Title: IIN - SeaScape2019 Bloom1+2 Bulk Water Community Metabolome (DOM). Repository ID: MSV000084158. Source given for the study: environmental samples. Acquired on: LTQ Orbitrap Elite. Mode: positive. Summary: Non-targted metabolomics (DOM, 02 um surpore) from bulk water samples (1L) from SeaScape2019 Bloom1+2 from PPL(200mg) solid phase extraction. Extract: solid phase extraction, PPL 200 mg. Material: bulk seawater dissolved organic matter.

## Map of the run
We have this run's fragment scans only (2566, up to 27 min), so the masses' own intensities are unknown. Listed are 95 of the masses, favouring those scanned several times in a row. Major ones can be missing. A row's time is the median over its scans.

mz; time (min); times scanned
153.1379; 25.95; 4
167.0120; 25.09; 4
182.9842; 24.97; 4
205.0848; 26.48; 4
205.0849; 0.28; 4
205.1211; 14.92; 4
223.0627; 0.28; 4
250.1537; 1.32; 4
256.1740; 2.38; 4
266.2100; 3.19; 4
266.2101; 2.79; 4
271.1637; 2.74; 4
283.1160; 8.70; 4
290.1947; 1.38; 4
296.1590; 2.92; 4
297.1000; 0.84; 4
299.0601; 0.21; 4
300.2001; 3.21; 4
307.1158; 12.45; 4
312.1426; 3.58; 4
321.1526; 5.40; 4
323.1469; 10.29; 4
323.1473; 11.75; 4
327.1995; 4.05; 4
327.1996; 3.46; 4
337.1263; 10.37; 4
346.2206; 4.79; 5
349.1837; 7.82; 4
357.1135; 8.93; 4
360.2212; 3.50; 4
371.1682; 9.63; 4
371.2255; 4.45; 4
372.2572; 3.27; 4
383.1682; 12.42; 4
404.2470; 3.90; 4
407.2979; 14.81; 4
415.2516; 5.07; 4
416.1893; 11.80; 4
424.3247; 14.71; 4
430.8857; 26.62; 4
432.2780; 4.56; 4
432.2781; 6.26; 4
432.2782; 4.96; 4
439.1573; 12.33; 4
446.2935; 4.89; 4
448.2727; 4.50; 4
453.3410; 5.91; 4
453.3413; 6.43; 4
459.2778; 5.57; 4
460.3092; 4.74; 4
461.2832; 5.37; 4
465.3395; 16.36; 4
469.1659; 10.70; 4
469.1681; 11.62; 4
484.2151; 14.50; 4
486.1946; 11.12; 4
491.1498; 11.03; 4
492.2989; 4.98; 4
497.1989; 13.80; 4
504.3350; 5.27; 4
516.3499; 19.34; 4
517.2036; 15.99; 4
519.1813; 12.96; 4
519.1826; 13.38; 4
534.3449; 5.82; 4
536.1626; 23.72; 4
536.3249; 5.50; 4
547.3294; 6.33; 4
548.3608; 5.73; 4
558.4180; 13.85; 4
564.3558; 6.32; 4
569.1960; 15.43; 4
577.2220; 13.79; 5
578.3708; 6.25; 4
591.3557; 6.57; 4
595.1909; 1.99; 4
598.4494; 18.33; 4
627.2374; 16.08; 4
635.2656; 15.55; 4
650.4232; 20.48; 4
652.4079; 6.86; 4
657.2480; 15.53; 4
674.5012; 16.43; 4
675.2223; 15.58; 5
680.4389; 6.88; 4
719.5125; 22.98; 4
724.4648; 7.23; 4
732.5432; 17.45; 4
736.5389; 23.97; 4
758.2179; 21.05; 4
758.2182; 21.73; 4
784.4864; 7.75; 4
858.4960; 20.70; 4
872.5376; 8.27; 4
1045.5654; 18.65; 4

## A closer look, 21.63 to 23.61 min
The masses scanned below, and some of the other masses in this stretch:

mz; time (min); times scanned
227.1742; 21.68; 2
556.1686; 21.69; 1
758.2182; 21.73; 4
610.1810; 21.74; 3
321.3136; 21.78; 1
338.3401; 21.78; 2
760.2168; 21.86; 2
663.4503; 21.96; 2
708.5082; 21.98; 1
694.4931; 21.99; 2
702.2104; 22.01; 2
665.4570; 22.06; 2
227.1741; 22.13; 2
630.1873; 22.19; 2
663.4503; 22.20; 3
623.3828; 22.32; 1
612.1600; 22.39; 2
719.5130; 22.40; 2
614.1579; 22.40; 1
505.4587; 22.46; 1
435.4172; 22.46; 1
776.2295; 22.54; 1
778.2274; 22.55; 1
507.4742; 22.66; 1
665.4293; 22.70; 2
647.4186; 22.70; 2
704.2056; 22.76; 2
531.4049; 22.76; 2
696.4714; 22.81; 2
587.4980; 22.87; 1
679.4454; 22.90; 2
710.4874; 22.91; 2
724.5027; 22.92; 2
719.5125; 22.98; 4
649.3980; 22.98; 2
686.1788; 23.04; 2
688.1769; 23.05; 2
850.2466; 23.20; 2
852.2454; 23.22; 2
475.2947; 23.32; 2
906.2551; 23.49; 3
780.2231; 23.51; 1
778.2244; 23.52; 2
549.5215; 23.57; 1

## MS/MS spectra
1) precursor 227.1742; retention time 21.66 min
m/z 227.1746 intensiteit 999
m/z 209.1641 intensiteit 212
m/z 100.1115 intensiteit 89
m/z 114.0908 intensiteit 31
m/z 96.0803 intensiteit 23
Likely formula C12H22N2O2 ([M+H]+, ion C12H23N2O2+).
Possible structures for C12H22N2O2 [M+H]+ (probability): 1,8-diazacyclotetradeca-7,14-diene-7,14-diol, OC1=NCCCCCC(O)=NCCCCC1 0.41; 1,8-diazacyclotetradecane-2,7-dione, O=C1CCCCC(=O)NCCCCCCN1 0.11; 6-(3,4,5,6-tetrahydro-2H-azepin-7-ylamino)hexanoic acid, O=C(O)CCCCCNC1=NCCCCC1 0.06; not listed 0.42
Peaks: 227.1746 = C12H23N2O2+ precursor; 209.1641 = C12H21N2O+; 114.0908 = C6H12NO+; 100.1115 = C6H14N+; 96.0803 = C6H10N+

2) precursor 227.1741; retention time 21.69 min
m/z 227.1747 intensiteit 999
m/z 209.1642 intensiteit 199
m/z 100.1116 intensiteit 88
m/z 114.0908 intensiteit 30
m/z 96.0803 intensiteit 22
Ion formula C12H23N2O2+; adduct and structure open.
Peaks: 227.1747 = C12H23N2O2+ precursor; 209.1642 = C12H21N2O+; 114.0908 = C6H12NO+; 100.1116 = C6H14N+; 96.0803 = C6H10N+

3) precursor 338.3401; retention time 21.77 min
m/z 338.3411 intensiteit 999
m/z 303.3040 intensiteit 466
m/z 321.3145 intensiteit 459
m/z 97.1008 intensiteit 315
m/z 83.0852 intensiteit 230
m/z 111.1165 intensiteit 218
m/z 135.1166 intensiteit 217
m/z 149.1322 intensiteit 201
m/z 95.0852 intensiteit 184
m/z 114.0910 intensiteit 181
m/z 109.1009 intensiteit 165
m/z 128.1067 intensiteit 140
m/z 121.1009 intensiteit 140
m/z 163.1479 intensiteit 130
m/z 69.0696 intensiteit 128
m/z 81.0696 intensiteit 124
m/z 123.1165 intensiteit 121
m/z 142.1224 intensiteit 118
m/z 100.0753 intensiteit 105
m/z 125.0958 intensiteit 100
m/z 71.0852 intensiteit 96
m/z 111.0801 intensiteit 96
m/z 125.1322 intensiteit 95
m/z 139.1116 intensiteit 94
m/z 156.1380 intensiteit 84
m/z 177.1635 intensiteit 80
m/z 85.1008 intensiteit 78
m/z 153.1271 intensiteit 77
Likely formula C22H43NO ([M+H]+, ion C22H44NO+).
Peaks: 338.3411 = C22H44NO+ precursor; 321.3145 = C22H41O+; 303.3040 = C22H39+; 177.1635 = C13H21+; 163.1479 = C12H19+; 156.1380 = C9H18NO+; 153.1271 = C10H17O+; 149.1322 = C11H17+; 142.1224 = C8H16NO+; 139.1116 = C9H15O+; 135.1166 = C10H15+; 128.1067 = C7H14NO+; 125.1322 = C9H17+; 125.0958 = C8H13O+; 123.1165 = C9H15+; 121.1009 = C9H13+; 114.0910 = C6H12NO+; 111.1165 = C8H15+; 111.0801 = C7H11O+; 109.1009 = C8H13+; 100.0753 = C5H10NO+; 97.1008 = C7H13+; 95.0852 = C7H11+; 85.1008 = C6H13+; 83.0852 = C6H11+; 81.0696 = C6H9+; 71.0852 = C5H11+; 69.0696 = C5H9+

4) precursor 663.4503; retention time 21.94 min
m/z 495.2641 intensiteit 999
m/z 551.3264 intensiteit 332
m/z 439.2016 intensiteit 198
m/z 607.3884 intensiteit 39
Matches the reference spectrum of Tris(2,4-di-tert-butylphenyl)phosphate. Formula C42H63O4P, ion [M+H]+, structure O=P(Oc1ccc(C(C)(C)C)cc1C(C)(C)C)(Oc1ccc(C(C)(C)C)cc1C(C)(C)C)Oc1ccc(C(C)(C)C)cc1C(C)(C)C.
Peaks: 607.3884 = C38H56O4P+; 551.3264 = C34H48O4P+; 495.2641 = C30H40O4P+; 439.2016 = C26H32O4P+

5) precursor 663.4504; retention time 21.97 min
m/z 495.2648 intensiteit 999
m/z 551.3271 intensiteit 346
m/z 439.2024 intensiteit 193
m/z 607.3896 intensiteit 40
Tris(2,4-di-tert-butylphenyl)phosphate, C42H63O4P, [M+H]+, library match (level 2). SMILES CC(C)(C)c1ccc(OP(=O)(Oc2ccc(C(C)(C)C)cc2C(C)(C)C)Oc2ccc(C(C)(C)C)cc2C(C)(C)C)c(C(C)(C)C)c1.
Peaks: 607.3896 = C38H56O4P+; 551.3271 = C34H48O4P+; 495.2648 = C30H40O4P+; 439.2024 = C26H32O4P+

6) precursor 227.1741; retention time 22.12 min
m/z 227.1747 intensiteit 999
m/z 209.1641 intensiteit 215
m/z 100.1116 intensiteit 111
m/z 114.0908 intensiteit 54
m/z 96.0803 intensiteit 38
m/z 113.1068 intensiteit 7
Ion formula C12H23N2O2+; adduct and structure open.
Peaks: 227.1747 = C12H23N2O2+ precursor; 209.1641 = C12H21N2O+; 114.0908 = C6H12NO+; 100.1116 = C6H14N+; 96.0803 = C6H10N+

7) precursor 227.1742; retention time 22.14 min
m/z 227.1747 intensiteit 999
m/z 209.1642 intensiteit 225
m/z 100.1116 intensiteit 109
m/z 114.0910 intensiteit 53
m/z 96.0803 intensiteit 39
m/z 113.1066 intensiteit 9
Ion formula C12H23N2O2+; adduct and structure open.
Peaks: 227.1747 = C12H23N2O2+ precursor; 209.1642 = C12H21N2O+; 114.0910 = C6H12NO+; 113.1066 = C6H13N2+; 100.1116 = C6H14N+; 96.0803 = C6H10N+

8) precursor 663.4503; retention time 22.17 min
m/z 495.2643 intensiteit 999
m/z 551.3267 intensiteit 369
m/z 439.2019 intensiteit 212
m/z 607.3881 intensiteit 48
[M+H]+, C42H63O4P, CC(C)(C)c1ccc(OP(=O)(Oc2ccc(C(C)(C)C)cc2C(C)(C)C)Oc2ccc(C(C)(C)C)cc2C(C)(C)C)c(C(C)(C)C)c1, Tris(2,4-di-tert-butylphenyl)phosphate [level 2].
Peaks: 607.3881 = C38H56O4P+; 551.3267 = C34H48O4P+; 495.2643 = C30H40O4P+; 439.2019 = C26H32O4P+

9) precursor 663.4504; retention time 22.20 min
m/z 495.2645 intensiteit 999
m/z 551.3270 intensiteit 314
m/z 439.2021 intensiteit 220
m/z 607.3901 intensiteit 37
Tris(2,4-di-tert-butylphenyl)phosphate, C42H63O4P, [M+H]+, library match (level 2). SMILES CC(C)(C)c1ccc(OP(=O)(Oc2ccc(C(C)(C)C)cc2C(C)(C)C)Oc2ccc(C(C)(C)C)cc2C(C)(C)C)c(C(C)(C)C)c1.
Peaks: 607.3901 = C38H56O4P+; 551.3270 = C34H48O4P+; 495.2645 = C30H40O4P+; 439.2021 = C26H32O4P+

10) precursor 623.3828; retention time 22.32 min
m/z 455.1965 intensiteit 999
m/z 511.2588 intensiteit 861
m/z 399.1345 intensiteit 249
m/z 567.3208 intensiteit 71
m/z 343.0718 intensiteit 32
Formula candidates: C38H56O5P+, score 0.49; C28H55N4O11+, score 0.10. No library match.

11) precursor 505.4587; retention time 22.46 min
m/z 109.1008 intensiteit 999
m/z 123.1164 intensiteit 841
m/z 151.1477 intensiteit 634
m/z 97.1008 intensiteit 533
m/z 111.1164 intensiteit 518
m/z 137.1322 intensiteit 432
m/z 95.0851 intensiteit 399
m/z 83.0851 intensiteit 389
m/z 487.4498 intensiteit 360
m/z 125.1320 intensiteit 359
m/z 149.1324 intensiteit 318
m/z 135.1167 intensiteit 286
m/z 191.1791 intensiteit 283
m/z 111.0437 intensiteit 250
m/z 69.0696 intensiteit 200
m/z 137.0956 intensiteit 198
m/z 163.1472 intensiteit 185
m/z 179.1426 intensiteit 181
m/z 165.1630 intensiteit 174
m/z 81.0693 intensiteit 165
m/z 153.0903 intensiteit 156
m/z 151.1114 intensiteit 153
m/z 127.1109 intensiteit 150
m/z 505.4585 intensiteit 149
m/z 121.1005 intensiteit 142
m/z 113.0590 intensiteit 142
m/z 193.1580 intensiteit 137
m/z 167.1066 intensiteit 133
Ion formula C33H61O3+; adduct and structure open.
Peaks: 505.4585 = C33H61O3+ precursor; 487.4498 = C33H59O2+; 193.1580 = C13H21O+; 191.1791 = C14H23+; 179.1426 = C12H19O+; 167.1066 = C10H15O2+; 165.1630 = C12H21+; 163.1472 = C12H19+; 153.0903 = C9H13O2+; 151.1477 = C11H19+; 151.1114 = C10H15O+; 149.1324 = C11H17+; 137.1322 = C10H17+; 137.0956 = C9H13O+; 135.1167 = C10H15+; 127.1109 = C8H15O+; 125.1320 = C9H17+; 123.1164 = C9H15+; 121.1005 = C9H13+; 113.0590 = C6H9O2+; 111.1164 = C8H15+; 111.0437 = C6H7O2+; 109.1008 = C8H13+; 97.1008 = C7H13+; 95.0851 = C7H11+; 83.0851 = C6H11+; 81.0693 = C6H9+; 69.0696 = C5H9+

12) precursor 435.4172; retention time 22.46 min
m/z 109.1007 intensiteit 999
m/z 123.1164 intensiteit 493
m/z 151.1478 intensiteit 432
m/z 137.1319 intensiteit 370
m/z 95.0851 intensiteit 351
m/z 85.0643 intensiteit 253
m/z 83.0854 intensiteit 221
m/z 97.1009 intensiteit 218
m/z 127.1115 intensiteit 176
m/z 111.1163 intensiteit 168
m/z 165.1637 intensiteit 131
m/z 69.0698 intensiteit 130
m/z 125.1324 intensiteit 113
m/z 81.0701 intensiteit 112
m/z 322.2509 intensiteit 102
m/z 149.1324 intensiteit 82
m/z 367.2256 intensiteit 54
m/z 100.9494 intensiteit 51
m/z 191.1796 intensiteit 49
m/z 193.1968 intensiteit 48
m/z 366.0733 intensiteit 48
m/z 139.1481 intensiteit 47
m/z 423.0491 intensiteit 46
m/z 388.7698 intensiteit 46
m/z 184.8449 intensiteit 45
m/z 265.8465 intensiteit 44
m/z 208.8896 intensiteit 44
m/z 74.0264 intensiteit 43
Likely formula C29H54O2 ([M+H]+, ion C29H55O2+).
Peaks: 191.1796 = C14H23+; 165.1637 = C12H21+; 151.1478 = C11H19+; 149.1324 = C11H17+; 139.1481 = C10H19+; 137.1319 = C10H17+; 127.1115 = C8H15O+; 125.1324 = C9H17+; 123.1164 = C9H15+; 111.1163 = C8H15+; 109.1007 = C8H13+; 97.1009 = C7H13+; 95.0851 = C7H11+; 85.0643 = C5H9O+; 83.0854 = C6H11+; 81.0701 = C6H9+; 69.0698 = C5H9+

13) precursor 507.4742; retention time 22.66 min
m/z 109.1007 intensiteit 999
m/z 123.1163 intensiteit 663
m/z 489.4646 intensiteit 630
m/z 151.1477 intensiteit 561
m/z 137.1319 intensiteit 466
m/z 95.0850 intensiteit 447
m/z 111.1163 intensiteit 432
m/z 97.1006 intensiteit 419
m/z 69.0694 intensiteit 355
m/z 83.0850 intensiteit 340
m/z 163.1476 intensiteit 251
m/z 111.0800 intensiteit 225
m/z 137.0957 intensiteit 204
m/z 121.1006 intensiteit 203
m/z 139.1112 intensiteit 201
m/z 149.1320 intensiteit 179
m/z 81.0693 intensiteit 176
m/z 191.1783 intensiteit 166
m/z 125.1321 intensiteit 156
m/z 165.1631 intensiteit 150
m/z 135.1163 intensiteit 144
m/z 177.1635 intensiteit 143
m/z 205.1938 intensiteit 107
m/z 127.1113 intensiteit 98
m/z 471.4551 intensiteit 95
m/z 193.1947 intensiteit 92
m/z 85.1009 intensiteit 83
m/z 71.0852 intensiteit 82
Ion formula C33H63O3+; adduct and structure open.
Peaks: 489.4646 = C33H61O2+; 471.4551 = C33H59O+; 205.1938 = C15H25+; 193.1947 = C14H25+; 191.1783 = C14H23+; 177.1635 = C13H21+; 165.1631 = C12H21+; 163.1476 = C12H19+; 151.1477 = C11H19+; 149.1320 = C11H17+; 139.1112 = C9H15O+; 137.1319 = C10H17+; 137.0957 = C9H13O+; 135.1163 = C10H15+; 127.1113 = C8H15O+; 125.1321 = C9H17+; 123.1163 = C9H15+; 121.1006 = C9H13+; 111.1163 = C8H15+; 111.0800 = C7H11O+; 109.1007 = C8H13+; 97.1006 = C7H13+; 95.0850 = C7H11+; 85.1009 = C6H13+; 83.0850 = C6H11+; 81.0693 = C6H9+; 71.0852 = C5H11+; 69.0694 = C5H9+

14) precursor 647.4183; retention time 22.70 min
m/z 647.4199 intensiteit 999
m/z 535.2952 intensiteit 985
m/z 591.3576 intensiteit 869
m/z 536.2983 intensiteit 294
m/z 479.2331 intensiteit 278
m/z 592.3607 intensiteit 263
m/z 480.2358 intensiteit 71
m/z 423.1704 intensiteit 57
The ion is best explained as C30H63O14+.
Peaks: 647.4199 = C30H63O14+ precursor; 591.3576 = C26H55O14+; 535.2952 = C22H47O14+; 479.2331 = C18H39O14+; 423.1704 = C14H31O14+

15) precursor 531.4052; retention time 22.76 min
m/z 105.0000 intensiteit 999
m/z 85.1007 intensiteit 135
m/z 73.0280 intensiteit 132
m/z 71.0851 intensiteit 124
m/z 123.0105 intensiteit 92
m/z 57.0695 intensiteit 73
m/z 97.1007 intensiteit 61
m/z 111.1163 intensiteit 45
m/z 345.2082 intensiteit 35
Level 3: C30H58O5S | [M+H]+ | CCCCCCCCCCCCOC(=O)CCSCCC(=O)OCCCCCCC(O)CCCCC or isomer Chain isomers are possible.
Peaks: 345.2082 = C18H33O4S+; 123.0105 = C3H7O3S+; 111.1163 = C8H15+; 105.0000 = C3H5O2S+; 97.1007 = C7H13+; 85.1007 = C6H13+; 73.0280 = C3H5O2+; 71.0851 = C5H11+

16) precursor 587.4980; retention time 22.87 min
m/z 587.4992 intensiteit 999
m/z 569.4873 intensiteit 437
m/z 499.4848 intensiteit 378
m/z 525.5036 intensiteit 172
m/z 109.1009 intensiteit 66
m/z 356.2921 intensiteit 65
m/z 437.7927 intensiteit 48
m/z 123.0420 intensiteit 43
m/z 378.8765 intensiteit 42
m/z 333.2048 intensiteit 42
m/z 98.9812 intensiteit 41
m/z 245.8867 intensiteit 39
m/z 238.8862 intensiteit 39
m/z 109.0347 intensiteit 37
Losses from the precursor: H2O to 569.4873. By mass alone: 109.1009 C8H13+. No confident formula. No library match.

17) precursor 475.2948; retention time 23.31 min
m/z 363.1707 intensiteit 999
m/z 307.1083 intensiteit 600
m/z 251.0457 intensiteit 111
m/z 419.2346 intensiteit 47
Likely formula C28H43O4P ([M+H]+, ion C28H44O4P+). Likely class: Organic phosphoric acids and derivatives.
Possible structures for C28H43O4P [M+H]+ (probability): bis(2,4-ditert-butylphenyl) hydrogen phosphate, CC(C)(C)c1ccc(OP(=O)(O)Oc2ccc(C(C)(C)C)cc2C(C)(C)C)c(C(C)(C)C)c1 0.58; not listed 0.42
Peaks: 363.1707 = C20H28O4P+; 307.1083 = C16H20O4P+; 251.0457 = C12H12O4P+

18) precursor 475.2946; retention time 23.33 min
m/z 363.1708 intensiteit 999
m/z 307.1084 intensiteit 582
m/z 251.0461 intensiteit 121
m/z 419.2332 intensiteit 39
Likely formula C28H43O4P ([M+H]+, ion C28H44O4P+). Likely class: Organic phosphoric acids and derivatives.
Possible structures for C28H43O4P [M+H]+ (probability): bis(2,4-ditert-butylphenyl) hydrogen phosphate, CC(C)(C)c1ccc(OP(=O)(O)Oc2ccc(C(C)(C)C)cc2C(C)(C)C)c(C(C)(C)C)c1 0.58; not listed 0.42
Peaks: 363.1708 = C20H28O4P+; 307.1084 = C16H20O4P+; 251.0461 = C12H12O4P+

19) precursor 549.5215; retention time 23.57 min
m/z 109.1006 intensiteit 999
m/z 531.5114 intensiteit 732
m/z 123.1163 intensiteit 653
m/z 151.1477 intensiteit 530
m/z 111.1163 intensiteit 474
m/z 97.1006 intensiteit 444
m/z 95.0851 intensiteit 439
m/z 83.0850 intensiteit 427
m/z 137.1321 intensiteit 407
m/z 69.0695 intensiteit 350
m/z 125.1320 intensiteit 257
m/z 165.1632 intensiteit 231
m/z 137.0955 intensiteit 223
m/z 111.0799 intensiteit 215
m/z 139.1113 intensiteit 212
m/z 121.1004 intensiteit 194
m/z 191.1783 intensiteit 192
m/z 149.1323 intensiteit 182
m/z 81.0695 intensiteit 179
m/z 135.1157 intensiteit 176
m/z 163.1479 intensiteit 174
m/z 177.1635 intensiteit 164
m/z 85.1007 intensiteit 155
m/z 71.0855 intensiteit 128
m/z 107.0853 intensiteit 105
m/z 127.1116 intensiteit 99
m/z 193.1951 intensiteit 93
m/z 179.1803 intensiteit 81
Tentative composition C36H69O3+.
Peaks: 531.5114 = C36H67O2+; 193.1951 = C14H25+; 191.1783 = C14H23+; 177.1635 = C13H21+; 165.1632 = C12H21+; 163.1479 = C12H19+; 151.1477 = C11H19+; 149.1323 = C11H17+; 139.1113 = C9H15O+; 137.1321 = C10H17+; 137.0955 = C9H13O+; 135.1157 = C10H15+; 127.1116 = C8H15O+; 125.1320 = C9H17+; 123.1163 = C9H15+; 121.1004 = C9H13+; 111.1163 = C8H15+; 111.0799 = C7H11O+; 109.1006 = C8H13+; 107.0853 = C8H11+; 97.1006 = C7H13+; 95.0851 = C7H11+; 85.1007 = C6H13+; 83.0850 = C6H11+; 81.0695 = C6H9+; 71.0855 = C5H11+; 69.0695 = C5H9+

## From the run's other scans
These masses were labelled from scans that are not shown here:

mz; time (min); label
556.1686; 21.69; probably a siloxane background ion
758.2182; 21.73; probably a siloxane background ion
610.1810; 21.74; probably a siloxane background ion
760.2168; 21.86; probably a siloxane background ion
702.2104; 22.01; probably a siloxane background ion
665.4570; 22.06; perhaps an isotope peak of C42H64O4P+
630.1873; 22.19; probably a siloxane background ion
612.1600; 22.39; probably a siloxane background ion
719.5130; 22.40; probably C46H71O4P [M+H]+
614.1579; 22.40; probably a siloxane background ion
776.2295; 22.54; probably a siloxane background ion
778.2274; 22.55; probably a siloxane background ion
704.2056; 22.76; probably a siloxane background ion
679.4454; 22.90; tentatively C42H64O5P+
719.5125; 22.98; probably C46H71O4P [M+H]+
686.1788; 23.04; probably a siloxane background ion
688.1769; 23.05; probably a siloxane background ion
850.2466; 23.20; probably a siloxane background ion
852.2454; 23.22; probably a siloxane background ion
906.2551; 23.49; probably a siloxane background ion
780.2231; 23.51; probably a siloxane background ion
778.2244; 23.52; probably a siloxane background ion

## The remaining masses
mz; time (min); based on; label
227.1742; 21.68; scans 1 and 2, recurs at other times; probably C12H22N2O2 [M+H]+ (perhaps background, or a peak's tail)
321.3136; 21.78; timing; probably [M+H-NH3]+ of the molecule that gives 338.3401 (C22H43NO)
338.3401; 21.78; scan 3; probably C22H43NO [M+H]+
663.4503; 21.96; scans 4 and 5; putatively Tris(2,4-di-tert-butylphenyl)phosphate, C42H63O4P [M+H]+, usually a lab contaminant
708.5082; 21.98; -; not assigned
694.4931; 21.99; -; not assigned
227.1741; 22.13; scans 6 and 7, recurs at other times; C12H23N2O2+ (perhaps background, or a peak's tail)
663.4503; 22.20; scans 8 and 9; putatively Tris(2,4-di-tert-butylphenyl)phosphate, C42H63O4P [M+H]+, usually a lab contaminant
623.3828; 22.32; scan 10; not assigned
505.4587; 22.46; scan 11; C33H61O3+
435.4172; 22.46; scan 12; probably C29H54O2 [M+H]+
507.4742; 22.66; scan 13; C33H63O3+
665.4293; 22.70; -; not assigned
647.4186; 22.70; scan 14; C30H63O14+
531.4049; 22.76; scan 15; tentatively CCCCCCCCCCCCOC(=O)CCSCCC(=O)OCCCCCCC(O)CCCCC or an isomer, C30H58O5S [M+H]+, usually a lab contaminant
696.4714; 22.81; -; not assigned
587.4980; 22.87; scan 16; not assigned
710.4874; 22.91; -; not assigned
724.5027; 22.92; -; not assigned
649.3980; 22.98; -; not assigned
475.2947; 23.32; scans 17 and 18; probably C28H43O4P [M+H]+
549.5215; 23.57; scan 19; tentatively C36H69O3+

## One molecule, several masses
- At 21.78 min, 2 masses probably come from one molecule, C22H43NO: 338.3401 [M+H]+ and 321.3136 [M+H-NH3]+.